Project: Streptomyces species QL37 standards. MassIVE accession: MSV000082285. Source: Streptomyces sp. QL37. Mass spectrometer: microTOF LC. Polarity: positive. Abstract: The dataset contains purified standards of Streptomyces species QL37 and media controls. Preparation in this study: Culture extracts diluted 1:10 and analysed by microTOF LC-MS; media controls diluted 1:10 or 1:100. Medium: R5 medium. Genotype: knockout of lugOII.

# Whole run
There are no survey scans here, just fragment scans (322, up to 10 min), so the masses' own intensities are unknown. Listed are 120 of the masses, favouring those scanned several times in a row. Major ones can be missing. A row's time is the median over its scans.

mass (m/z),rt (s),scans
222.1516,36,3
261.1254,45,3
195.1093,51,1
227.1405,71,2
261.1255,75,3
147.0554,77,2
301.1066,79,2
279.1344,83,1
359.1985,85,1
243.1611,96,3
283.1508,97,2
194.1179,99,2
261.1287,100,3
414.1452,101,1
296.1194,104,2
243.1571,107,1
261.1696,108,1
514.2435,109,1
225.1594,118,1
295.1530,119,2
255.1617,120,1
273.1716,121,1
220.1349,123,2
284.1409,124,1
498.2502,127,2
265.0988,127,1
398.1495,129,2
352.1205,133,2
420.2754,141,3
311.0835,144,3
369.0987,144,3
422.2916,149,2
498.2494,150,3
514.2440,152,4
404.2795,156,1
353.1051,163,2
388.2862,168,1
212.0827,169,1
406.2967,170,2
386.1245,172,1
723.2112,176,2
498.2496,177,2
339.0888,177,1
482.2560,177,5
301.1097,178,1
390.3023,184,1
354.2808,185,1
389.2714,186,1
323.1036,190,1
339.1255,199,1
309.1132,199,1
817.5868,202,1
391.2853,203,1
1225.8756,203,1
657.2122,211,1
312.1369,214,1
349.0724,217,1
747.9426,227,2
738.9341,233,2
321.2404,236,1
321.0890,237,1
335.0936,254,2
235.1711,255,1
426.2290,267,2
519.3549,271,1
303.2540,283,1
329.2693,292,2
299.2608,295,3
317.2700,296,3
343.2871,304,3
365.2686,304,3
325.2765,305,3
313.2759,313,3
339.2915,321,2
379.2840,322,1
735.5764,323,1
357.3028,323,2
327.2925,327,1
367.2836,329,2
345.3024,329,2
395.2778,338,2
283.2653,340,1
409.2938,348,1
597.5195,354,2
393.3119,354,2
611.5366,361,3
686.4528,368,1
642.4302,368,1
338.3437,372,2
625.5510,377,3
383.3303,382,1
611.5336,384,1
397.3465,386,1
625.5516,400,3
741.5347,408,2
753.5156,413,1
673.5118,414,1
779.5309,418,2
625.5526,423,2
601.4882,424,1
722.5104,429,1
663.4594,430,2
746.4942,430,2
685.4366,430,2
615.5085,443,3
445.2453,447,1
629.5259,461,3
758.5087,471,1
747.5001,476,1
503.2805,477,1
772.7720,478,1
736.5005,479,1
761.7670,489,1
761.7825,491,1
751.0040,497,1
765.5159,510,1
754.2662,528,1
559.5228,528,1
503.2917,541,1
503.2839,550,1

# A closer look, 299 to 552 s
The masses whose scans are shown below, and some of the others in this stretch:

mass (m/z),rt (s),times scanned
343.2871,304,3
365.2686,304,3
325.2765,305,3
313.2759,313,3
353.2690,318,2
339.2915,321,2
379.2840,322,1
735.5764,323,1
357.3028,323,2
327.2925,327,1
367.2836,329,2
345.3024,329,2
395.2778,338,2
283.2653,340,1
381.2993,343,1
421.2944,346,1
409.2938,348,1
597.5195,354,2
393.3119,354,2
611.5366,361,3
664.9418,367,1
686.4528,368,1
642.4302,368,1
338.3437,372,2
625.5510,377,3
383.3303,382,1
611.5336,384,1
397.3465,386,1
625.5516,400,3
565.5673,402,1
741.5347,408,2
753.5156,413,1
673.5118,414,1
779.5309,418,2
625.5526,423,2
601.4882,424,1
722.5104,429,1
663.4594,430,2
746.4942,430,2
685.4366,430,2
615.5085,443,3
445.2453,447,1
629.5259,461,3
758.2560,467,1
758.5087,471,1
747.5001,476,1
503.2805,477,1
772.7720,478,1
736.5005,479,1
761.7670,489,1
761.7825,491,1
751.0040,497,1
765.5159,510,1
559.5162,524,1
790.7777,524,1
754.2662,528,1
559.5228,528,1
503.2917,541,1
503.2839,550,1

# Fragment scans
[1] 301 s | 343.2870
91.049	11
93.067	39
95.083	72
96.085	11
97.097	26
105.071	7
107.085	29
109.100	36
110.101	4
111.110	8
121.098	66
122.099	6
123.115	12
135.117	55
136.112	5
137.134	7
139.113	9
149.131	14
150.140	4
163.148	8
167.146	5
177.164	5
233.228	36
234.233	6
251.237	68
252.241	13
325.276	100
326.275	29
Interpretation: [M+H]+ of MG 17:1, C20H38O4.
Fragment ions: 105.071 = C8H9+; 107.085 = C8H11+; 109.100 = C8H13+; 135.117 = C10H15+; 137.134 = C10H17+; 139.113 = C9H15O+; 149.131 = C11H17+; 163.148 = C12H19+; 177.164 = C13H21+; 233.228 = C17H29+; 251.237 = C17H31O+ (loss of C3H8O3); 325.276 = C20H37O3+ (loss of H2O)

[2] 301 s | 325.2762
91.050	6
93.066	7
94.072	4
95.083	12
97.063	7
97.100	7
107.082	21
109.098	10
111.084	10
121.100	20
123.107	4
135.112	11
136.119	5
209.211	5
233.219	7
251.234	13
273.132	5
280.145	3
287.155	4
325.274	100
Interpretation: Appears at about the same time as scan 1, and the two masses fit one molecule, C20H38O4, as [M+H]+ there and [M+H-H2O]+ here. That would make the ion C20H37O3+.

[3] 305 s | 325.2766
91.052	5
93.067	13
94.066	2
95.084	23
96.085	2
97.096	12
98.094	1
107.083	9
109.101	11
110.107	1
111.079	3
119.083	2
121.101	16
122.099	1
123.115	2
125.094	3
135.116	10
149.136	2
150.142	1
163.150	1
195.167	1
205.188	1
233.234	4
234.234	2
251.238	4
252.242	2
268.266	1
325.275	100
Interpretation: Comes out with scan 1, and the two masses fit one molecule, C20H38O4, as [M+H]+ there and [M+H-H2O]+ here. That would make the ion C20H37O3+.
Fragment ions: 95.084 = C7H11+; 109.101 = C8H13+; 111.079 = C7H11O+; 121.101 = C9H13+; 135.116 = C10H15+; 251.238 = C17H31O+ (loss of C3H6O2); 325.275 = C20H37O3+ precursor

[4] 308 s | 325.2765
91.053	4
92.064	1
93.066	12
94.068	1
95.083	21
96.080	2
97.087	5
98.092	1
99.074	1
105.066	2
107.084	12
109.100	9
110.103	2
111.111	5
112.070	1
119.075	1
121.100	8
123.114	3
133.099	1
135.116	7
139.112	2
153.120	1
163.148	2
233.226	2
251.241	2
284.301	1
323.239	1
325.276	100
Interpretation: Appears at about the same time as scan 1, and together they fit one molecule, C20H38O4, as [M+H]+ there and [M+H-H2O]+ here. The ion is then C20H37O3+.

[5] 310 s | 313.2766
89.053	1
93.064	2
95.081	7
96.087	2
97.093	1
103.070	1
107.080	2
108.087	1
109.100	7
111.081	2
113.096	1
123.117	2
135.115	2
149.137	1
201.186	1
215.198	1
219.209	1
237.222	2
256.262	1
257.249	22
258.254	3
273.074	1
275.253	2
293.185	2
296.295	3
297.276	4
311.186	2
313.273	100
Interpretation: Ion formula probably C19H37O3+. This scan alone may not settle the call.
Fragment ions: 109.100 = C8H13+; 111.081 = C7H11O+; 123.117 = C9H15+; 135.115 = C10H15+; 201.186 = C12H25O2+; 215.198 = C13H27O2+ (loss of C6H10O); 219.209 = C16H27+; 237.222 = C16H29O+ (loss of C3H8O2); 257.249 = C16H33O2+ (loss of C3H4O); 313.273 = C19H37O3+ precursor

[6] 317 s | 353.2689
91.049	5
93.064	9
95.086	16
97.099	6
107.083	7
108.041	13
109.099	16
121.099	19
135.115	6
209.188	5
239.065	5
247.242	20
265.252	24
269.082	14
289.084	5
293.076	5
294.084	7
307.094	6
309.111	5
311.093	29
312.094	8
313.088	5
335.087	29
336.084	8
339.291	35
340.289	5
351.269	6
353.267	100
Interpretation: Ion formula C19H38NaO4+; adduct and structure open. This ion alone may not settle the call.

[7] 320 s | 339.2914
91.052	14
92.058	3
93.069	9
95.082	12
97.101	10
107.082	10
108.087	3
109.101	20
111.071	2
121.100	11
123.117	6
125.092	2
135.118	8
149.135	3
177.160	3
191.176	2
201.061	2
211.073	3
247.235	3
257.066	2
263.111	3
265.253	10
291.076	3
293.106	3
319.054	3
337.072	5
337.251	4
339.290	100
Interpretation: Ion formula C21H39O3+; adduct and structure open.
Fragment ions: 91.052 = C7H7+; 93.069 = C7H9+; 97.101 = C7H13+; 109.101 = C8H13+; 121.100 = C9H13+; 123.117 = C9H15+; 135.118 = C10H15+; 265.253 = C18H33O+ (loss of C3H6O2); 339.290 = C21H39O3+ precursor

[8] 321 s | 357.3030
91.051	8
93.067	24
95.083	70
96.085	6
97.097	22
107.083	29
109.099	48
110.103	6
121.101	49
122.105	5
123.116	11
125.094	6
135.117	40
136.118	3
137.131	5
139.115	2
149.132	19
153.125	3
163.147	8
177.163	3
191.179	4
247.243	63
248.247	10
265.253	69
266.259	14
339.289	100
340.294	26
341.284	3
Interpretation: C21H41O4+; most likely C21H40O4 as [M+H]+. No structure assigned. Likely class: Glycerolipids.
Fragment ions: 109.099 = C8H13+; 121.101 = C9H13+; 123.116 = C9H15+; 125.094 = C8H13O+; 135.117 = C10H15+; 137.131 = C10H17+; 149.132 = C11H17+; 163.147 = C12H19+; 191.179 = C14H23+; 247.243 = C18H31+; 265.253 = C18H33O+ (loss of C3H8O3); 339.289 = C21H39O3+ (loss of H2O)

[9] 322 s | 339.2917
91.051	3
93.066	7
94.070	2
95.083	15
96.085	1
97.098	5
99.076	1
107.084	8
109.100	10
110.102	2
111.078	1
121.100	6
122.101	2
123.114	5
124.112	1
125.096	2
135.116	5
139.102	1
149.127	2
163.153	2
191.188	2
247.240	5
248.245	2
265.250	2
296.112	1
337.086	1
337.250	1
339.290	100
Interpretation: Elutes with scan 8, and together they fit one molecule, C21H40O4, as [M+H]+ there and [M+H-H2O]+ here. That would make the ion C21H39O3+.

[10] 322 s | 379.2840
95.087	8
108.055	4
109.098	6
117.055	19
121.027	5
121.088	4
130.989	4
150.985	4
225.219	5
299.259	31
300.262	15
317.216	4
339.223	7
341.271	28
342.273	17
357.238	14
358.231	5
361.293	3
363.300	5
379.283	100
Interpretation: Elutes with scan 8, and together they fit one molecule, C21H40O4, as [M+H]+ there and [M+Na]+ here. That would make the ion C21H40NaO4+.
Fragment ions: 95.087 = C7H11+; 117.055 = C5H9O3+; 225.219 = C15H29O+; 299.259 = C18H35O3+ (loss of C3H5NaO); 341.271 = C20H37O4+ (loss of CH3Na); 379.283 = C21H40NaO4+ precursor

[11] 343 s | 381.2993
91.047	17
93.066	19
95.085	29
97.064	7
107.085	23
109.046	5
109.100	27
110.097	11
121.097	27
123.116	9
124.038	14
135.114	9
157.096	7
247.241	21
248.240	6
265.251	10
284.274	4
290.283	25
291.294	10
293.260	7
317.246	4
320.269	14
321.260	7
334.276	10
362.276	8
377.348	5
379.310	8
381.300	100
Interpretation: Tentatively the lipid MG 18:0 (C21H42O4, [M+Na]+). This ion alone may not settle the call.
Fragment ions: 123.116 = C9H15+; 381.300 = C21H42NaO4+ precursor

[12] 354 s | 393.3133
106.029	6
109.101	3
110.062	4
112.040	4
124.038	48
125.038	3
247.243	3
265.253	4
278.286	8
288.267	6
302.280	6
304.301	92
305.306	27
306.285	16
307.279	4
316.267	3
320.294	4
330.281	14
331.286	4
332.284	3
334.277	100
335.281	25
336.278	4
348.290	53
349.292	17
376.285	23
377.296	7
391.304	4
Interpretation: C23H41N2O3+ fits the precursor's mass; [M+H]+ of C23H40N2O3. Structure not assigned.
Fragment ions: 106.029 = C6H4NO+; 124.038 = C6H6NO2+; 278.286 = C19H36N+; 288.267 = C20H34N+; 304.301 = C21H38N+ (loss of C2H3NO3); 320.294 = C21H38NO+ (loss of C2H3NO2); 330.281 = C22H36NO+ (loss of CH5NO2); 334.277 = C21H36NO2+ (loss of C2H5NO); 348.290 = C22H38NO2+ (loss of CH3NO); 376.285 = C23H38NO3+ (loss of NH3)

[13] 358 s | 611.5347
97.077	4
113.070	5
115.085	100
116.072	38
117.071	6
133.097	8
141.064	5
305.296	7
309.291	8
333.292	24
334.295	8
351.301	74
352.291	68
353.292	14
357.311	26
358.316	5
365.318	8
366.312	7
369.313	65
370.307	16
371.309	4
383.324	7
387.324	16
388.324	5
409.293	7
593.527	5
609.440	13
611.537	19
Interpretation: C36H71N2O5+; most likely C36H70N2O5 as [M+H]+. No structure assigned. Likely class: Carboxylic acids and derivatives.
Possible structures for C36H70N2O5 [M+H]+ (probability): CCCCCCCCCCCCCC(CC(=O)NC(CCCN)C(=O)O)OC(=O)CCCCCCCCCCCC(C)C (in silico) 8%; CCCCCCCCCCCCCCC(=O)OC(CCCCCCCCCCCCC)CC(=O)NC(CCCN)C(=O)O (in silico) 3%; CC(C)CCCCCCCCCCCC(=O)OC(CCCCCCCCCCC(C)C)CC(=O)NC(CCCN)C(=O)O (in silico) 3%; something else 86%
Fragment ions: 113.070 = C5H9N2O+; 115.085 = C5H11N2O+; 116.072 = C5H10NO2+; 117.071 = C9H9+; 133.097 = C5H13N2O2+; 305.296 = C20H37N2+; 309.291 = C19H37N2O+; 333.292 = C21H37N2O+; 351.301 = C21H39N2O2+; 357.311 = C20H41N2O3+; 365.318 = C22H41N2O2+; 369.313 = C21H41N2O3+; 383.324 = C22H43N2O3+; 387.324 = C21H43N2O4+; 593.527 = C36H69N2O4+ (loss of H2O); 611.537 = C36H71N2O5+ precursor

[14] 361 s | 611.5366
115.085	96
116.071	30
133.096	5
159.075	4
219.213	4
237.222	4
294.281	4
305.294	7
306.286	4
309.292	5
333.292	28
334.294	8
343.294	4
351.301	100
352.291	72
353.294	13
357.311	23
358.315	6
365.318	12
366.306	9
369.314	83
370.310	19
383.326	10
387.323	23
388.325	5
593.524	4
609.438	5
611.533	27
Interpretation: C36H71N2O5+; most likely C36H70N2O5 as [M+H]+. No structure assigned. Likely class: Carboxylic acids and derivatives.
Possible structures for C36H70N2O5 [M+H]+ (probability): CCCCCCCCCCCCCC(CC(=O)NC(CCCN)C(=O)O)OC(=O)CCCCCCCCCCCC(C)C (in silico) 8%; CCCCCCCCCCCCCCC(=O)OC(CCCCCCCCCCCCC)CC(=O)NC(CCCN)C(=O)O (in silico) 3%; CC(C)CCCCCCCCCCCC(=O)OC(CCCCCCCCCCC(C)C)CC(=O)NC(CCCN)C(=O)O (in silico) 3%; something else 86%
Fragment ions: 115.085 = C5H11N2O+; 116.071 = C5H10NO2+; 133.096 = C5H13N2O2+; 237.222 = C16H29O+; 294.281 = C19H36NO+; 305.294 = C20H37N2+; 309.292 = C19H37N2O+; 333.292 = C21H37N2O+; 351.301 = C21H39N2O2+; 357.311 = C20H41N2O3+; 365.318 = C22H41N2O2+; 369.314 = C21H41N2O3+; 383.326 = C22H43N2O3+; 387.323 = C21H43N2O4+; 593.524 = C36H69N2O4+ (loss of H2O); 611.533 = C36H71N2O5+ precursor

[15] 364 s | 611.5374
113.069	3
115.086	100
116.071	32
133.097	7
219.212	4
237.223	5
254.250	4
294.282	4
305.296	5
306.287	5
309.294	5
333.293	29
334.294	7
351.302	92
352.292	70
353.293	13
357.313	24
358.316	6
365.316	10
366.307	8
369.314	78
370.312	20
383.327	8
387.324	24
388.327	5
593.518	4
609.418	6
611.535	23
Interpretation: C36H71N2O5+; most likely C36H70N2O5 as [M+H]+. No structure assigned. Likely class: Carboxylic acids and derivatives.
Possible structures for C36H70N2O5 [M+H]+ (probability): CCCCCCCCCCCCCC(CC(=O)NC(CCCN)C(=O)O)OC(=O)CCCCCCCCCCCC(C)C (in silico) 8%; CCCCCCCCCCCCCCC(=O)OC(CCCCCCCCCCCCC)CC(=O)NC(CCCN)C(=O)O (in silico) 3%; CC(C)CCCCCCCCCCCC(=O)OC(CCCCCCCCCCC(C)C)CC(=O)NC(CCCN)C(=O)O (in silico) 3%; something else 86%
Fragment ions: 115.086 = C5H11N2O+; 116.071 = C5H10NO2+; 133.097 = C5H13N2O2+; 237.223 = C16H29O+; 254.250 = C16H32NO+; 294.282 = C19H36NO+; 305.296 = C20H37N2+; 333.293 = C21H37N2O+; 351.302 = C21H39N2O2+; 357.313 = C20H41N2O3+; 365.316 = C22H41N2O2+; 369.314 = C21H41N2O3+; 383.327 = C22H43N2O3+; 387.324 = C21H43N2O4+; 611.535 = C36H71N2O5+ precursor

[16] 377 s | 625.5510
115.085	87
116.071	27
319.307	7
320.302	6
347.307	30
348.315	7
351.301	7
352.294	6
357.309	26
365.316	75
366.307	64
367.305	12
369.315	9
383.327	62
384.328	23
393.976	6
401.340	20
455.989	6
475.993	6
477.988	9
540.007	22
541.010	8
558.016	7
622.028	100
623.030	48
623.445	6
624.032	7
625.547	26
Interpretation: Ion formula C37H73N2O5+; adduct and structure open. Likely class: Carboxylic acids and derivatives.
Fragment ions: 115.085 = C5H11N2O+; 116.071 = C5H10NO2+; 319.307 = C21H39N2+; 351.301 = C21H39N2O2+; 357.309 = C20H41N2O3+; 365.316 = C22H41N2O2+; 369.315 = C21H41N2O3+; 383.327 = C22H43N2O3+; 401.340 = C22H45N2O4+; 625.547 = C37H73N2O5+ precursor

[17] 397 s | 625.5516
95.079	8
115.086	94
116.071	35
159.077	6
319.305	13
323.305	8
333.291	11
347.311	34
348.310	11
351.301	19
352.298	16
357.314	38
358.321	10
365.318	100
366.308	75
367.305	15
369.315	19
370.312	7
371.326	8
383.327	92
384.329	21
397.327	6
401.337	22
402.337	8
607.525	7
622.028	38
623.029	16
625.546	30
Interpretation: C37H73N2O5+; most likely C37H72N2O5 as [M+H]+. No structure assigned. Likely class: Carboxylic acids and derivatives.
Possible structures for C37H72N2O5 [M+H]+ (probability): Ornithine-containing lipid, CC(C)CCCCCCCCCCCC(=O)OC(CCCCCCCCCCCC(C)C)CC(=O)NC(CCCN)C(=O)O 19%; something else 81%
Fragment ions: 115.086 = C5H11N2O+; 116.071 = C5H10NO2+; 159.077 = C6H11N2O3+; 323.305 = C20H39N2O+; 333.291 = C21H37N2O+; 348.310 = C19H42NO4+; 351.301 = C21H39N2O2+; 357.314 = C20H41N2O3+; 365.318 = C22H41N2O2+; 369.315 = C21H41N2O3+; 371.326 = C21H43N2O3+; 383.327 = C22H43N2O3+; 397.327 = C24H45O4+; 401.337 = C22H45N2O4+; 625.546 = C37H73N2O5+ precursor

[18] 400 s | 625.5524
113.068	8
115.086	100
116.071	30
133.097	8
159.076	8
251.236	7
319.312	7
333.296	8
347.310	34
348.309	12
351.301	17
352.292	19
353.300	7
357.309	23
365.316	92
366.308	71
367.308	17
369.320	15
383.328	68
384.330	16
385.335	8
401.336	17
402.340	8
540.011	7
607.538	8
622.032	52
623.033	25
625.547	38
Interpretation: C37H73N2O5+; most likely C37H72N2O5 as [M+H]+. No structure assigned. Likely class: Carboxylic acids and derivatives.
Possible structures for C37H72N2O5 [M+H]+ (probability): Ornithine-containing lipid, CC(C)CCCCCCCCCCCC(=O)OC(CCCCCCCCCCCC(C)C)CC(=O)NC(CCCN)C(=O)O 19%; something else 81%
Fragment ions: 115.086 = C5H11N2O+; 116.071 = C5H10NO2+; 133.097 = C5H13N2O2+; 159.076 = C6H11N2O3+; 251.236 = C17H31O+; 319.312 = C21H39N2+; 333.296 = C19H41O4+; 348.309 = C19H42NO4+; 351.301 = C21H39N2O2+; 357.309 = C20H41N2O3+; 365.316 = C22H41N2O2+; 383.328 = C22H43N2O3+; 401.336 = C22H45N2O4+; 607.538 = C37H71N2O4+ (loss of H2O); 625.547 = C37H73N2O5+ precursor

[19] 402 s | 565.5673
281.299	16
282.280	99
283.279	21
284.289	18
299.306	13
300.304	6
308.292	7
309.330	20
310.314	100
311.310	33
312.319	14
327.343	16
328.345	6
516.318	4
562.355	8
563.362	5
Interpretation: Likely N-[2-(hexadecanoylamino)ethyl]octadecanamide, CCCCCCCCCCCCCCCCCC(=O)NCCNC(=O)CCCCCCCCCCCCCCC or a close isomer (C36H72N2O2, [M+H]+).
Fragment ions: 282.280 = C18H36NO+; 299.306 = C18H39N2O+; 308.292 = C20H38NO+; 309.330 = C20H41N2+; 310.314 = C20H40NO+

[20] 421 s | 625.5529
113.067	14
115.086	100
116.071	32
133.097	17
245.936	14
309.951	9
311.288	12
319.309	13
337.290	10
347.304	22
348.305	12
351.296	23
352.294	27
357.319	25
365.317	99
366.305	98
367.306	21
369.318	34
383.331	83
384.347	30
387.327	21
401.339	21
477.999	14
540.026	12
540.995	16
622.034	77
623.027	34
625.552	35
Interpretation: C37H73N2O5+; most likely C37H72N2O5 as [M+H]+. No structure assigned. Likely class: Carboxylic acids and derivatives.
Possible structures for C37H72N2O5 [M+H]+ (probability): Ornithine-containing lipid, CC(C)CCCCCCCCCCCC(=O)OC(CCCCCCCCCCCC(C)C)CC(=O)NC(CCCN)C(=O)O 19%; something else 81%
Fragment ions: 115.086 = C5H11N2O+; 116.071 = C5H10NO2+; 133.097 = C5H13N2O2+; 319.309 = C21H39N2+; 337.290 = C25H37+; 365.317 = C22H41N2O2+; 383.331 = C22H43N2O3+; 384.347 = C23H46NO3+; 401.339 = C22H45N2O4+; 625.552 = C37H73N2O5+ precursor

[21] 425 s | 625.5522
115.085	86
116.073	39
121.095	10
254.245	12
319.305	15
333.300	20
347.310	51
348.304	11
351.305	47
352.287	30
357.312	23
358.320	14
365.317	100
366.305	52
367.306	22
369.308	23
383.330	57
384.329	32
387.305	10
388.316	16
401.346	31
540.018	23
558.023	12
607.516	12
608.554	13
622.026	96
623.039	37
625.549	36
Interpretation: C37H73N2O5+; most likely C37H72N2O5 as [M+H]+. No structure assigned. Likely class: Carboxylic acids and derivatives.
Possible structures for C37H72N2O5 [M+H]+ (probability): Ornithine-containing lipid, CC(C)CCCCCCCCCCCC(=O)OC(CCCCCCCCCCCC(C)C)CC(=O)NC(CCCN)C(=O)O 19%; something else 81%
Fragment ions: 115.085 = C5H11N2O+; 254.245 = C16H32NO+; 333.300 = C19H41O4+; 351.305 = C21H39N2O2+; 352.287 = C21H38NO3+; 357.312 = C20H41N2O3+; 365.317 = C22H41N2O2+; 369.308 = C21H41N2O3+; 383.330 = C22H43N2O3+; 625.549 = C37H73N2O5+ precursor

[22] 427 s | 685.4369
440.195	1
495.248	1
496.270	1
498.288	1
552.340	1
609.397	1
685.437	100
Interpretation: Ion formula probably C42H63NaO4P+. This ion alone may not settle the call.

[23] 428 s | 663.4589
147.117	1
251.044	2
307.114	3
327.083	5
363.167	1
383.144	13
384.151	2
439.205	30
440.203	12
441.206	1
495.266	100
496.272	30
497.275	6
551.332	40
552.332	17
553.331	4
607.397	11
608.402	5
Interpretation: Level 2: Tris(2,4-di-tert-butylphenyl)phosphate | C42H63O4P | [M+H]+ | CC(C)(C)c1ccc(OP(=O)(Oc2ccc(C(C)(C)C)cc2C(C)(C)C)Oc2ccc(C(C)(C)C)cc2C(C)(C)C)c(C(C)(C)C)c1. (Organic phosphoric acids and derivatives).
Fragment ions: 383.144 = C22H24O4P+; 439.205 = C26H32O4P+; 495.266 = C30H40O4P+; 551.332 = C34H48O4P+; 607.397 = C38H56O4P+ (loss of C4H8)

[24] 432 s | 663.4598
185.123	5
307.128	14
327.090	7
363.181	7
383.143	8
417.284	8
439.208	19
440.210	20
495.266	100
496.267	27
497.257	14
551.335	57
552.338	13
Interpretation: [M+H]+ of C42H63O4P, probably Tris(2,4-di-tert-butylphenyl)phosphate, CC(C)(C)c1ccc(OP(=O)(Oc2ccc(C(C)(C)C)cc2C(C)(C)C)Oc2ccc(C(C)(C)C)cc2C(C)(C)C)c(C(C)(C)C)c1. Likely class: Organic phosphoric acids and derivatives.
Possible structures for C42H63O4P [M+H]+ (probability): Tris(2,4-di-tert-butylphenyl)phosphate, CC(C)(C)c1ccc(OP(=O)(Oc2ccc(C(C)(C)C)cc2C(C)(C)C)Oc2ccc(C(C)(C)C)cc2C(C)(C)C)c(C(C)(C)C)c1 81%; something else 19%
Fragment ions: 383.143 = C22H24O4P+; 439.208 = C26H32O4P+; 495.266 = C30H40O4P+; 551.335 = C34H48O4P+

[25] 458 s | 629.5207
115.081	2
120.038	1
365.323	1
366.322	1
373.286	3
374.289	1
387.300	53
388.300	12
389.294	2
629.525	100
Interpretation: Ion formula probably C37H70N2NaO4+.
Fragment ions: 373.286 = C21H38N2NaO2+; 387.300 = C22H40N2NaO2+; 629.525 = C37H70N2NaO4+ precursor

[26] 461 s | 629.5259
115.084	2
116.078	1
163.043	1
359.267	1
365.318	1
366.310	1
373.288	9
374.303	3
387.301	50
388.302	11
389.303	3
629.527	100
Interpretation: Ion formula probably C37H70N2NaO4+.
Fragment ions: 387.301 = C22H40N2NaO2+; 629.527 = C37H70N2NaO4+ precursor

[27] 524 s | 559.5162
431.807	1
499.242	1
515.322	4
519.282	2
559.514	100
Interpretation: Ion formula C34H68N2NaO2+; adduct and structure open. This ion alone may not settle the call.

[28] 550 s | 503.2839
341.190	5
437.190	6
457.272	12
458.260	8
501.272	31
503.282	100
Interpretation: Mass differences fit CH3NO to 458.260, CH2O2 to 457.272.

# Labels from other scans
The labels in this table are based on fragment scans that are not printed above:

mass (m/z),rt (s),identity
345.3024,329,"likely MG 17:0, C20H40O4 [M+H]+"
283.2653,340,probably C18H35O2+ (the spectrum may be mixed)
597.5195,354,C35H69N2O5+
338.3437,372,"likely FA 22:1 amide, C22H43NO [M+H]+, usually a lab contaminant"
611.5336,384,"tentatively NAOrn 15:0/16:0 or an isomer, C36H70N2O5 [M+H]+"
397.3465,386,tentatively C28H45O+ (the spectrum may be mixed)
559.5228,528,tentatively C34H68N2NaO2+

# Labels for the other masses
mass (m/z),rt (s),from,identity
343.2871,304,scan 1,"MG 17:1, C20H38O4 [M+H]+"
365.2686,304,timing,probably [M+Na]+ of the molecule that gives 343.2871 (MG 17:1)
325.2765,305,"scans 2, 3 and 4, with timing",probably [M+H-H2O]+ of the molecule that gives 343.2871 (MG 17:1)
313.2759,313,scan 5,tentatively C19H37O3+
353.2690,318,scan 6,probably C19H38NaO4+
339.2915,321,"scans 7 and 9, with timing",probably [M+H-H2O]+ of the molecule that gives 357.3028 (C21H40O4)
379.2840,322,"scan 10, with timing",probably [M+Na]+ of the molecule that gives 357.3028 (C21H40O4)
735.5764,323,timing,probably [2M+Na]+ of the molecule that gives 357.3028 (C21H40O4)
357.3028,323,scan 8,probably C21H40O4 [M+H]+
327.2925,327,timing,probably [M+H-H2O]+ of the molecule that gives 345.3024 (likely MG 17:0)
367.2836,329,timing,probably [M+Na]+ of the molecule that gives 345.3024 (likely MG 17:0)
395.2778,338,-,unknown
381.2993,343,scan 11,"tentatively MG 18:0, C21H42O4 [M+Na]+"
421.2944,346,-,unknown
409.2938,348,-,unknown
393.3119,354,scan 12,probably C23H40N2O3 [M+H]+
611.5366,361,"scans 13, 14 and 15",probably C36H70N2O5 [M+H]+
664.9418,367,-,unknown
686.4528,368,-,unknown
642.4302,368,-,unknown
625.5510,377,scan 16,C37H73N2O5+
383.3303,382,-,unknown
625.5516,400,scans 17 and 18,probably C37H72N2O5 [M+H]+
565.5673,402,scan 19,"likely N-[2-(hexadecanoylamino)ethyl]octadecanamide or an isomer, C36H72N2O2 [M+H]+, usually a lab contaminant"
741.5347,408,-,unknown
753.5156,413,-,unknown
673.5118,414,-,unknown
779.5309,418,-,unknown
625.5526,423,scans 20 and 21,probably C37H72N2O5 [M+H]+
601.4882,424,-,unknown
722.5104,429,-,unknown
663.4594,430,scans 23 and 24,"putatively Tris(2,4-di-tert-butylphenyl)phosphate, C42H63O4P [M+H]+, usually a lab contaminant"
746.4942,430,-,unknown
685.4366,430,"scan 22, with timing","probably [M+Na]+ of the molecule that gives 663.4594 (putatively Tris(2,4-di-tert-butylphenyl)phosphate), usually a lab contaminant"
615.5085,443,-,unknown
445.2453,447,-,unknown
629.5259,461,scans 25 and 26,tentatively C37H70N2NaO4+
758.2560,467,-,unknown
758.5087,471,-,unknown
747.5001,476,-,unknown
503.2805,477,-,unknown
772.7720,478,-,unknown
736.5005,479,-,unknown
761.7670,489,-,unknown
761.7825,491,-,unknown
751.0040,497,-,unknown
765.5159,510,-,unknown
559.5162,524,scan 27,probably C34H68N2NaO2+
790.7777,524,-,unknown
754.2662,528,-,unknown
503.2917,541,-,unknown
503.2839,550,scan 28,unknown

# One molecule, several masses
- At 304 s, 3 masses probably come from one molecule, MG 17:1 (C20H38O4): 343.2871 [M+H]+, 365.2686 [M+Na]+ and 325.2765 [M+H-H2O]+.
- At 323 s, 4 masses probably come from one molecule, C21H40O4: 357.3028 [M+H]+, 379.2840 [M+Na]+, 339.2915 [M+H-H2O]+ and 735.5764 [2M+Na]+.
- At 329 s, 3 masses probably come from one molecule, likely MG 17:0 (C20H40O4): 345.3024 [M+H]+, 367.2836 [M+Na]+ and 327.2925 [M+H-H2O]+.
- At 430 s, 2 masses probably come from one molecule, putatively Tris(2,4-di-tert-butylphenyl)phosphate (C42H63O4P), usually a lab contaminant: 663.4594 [M+H]+ and 685.4366 [M+Na]+.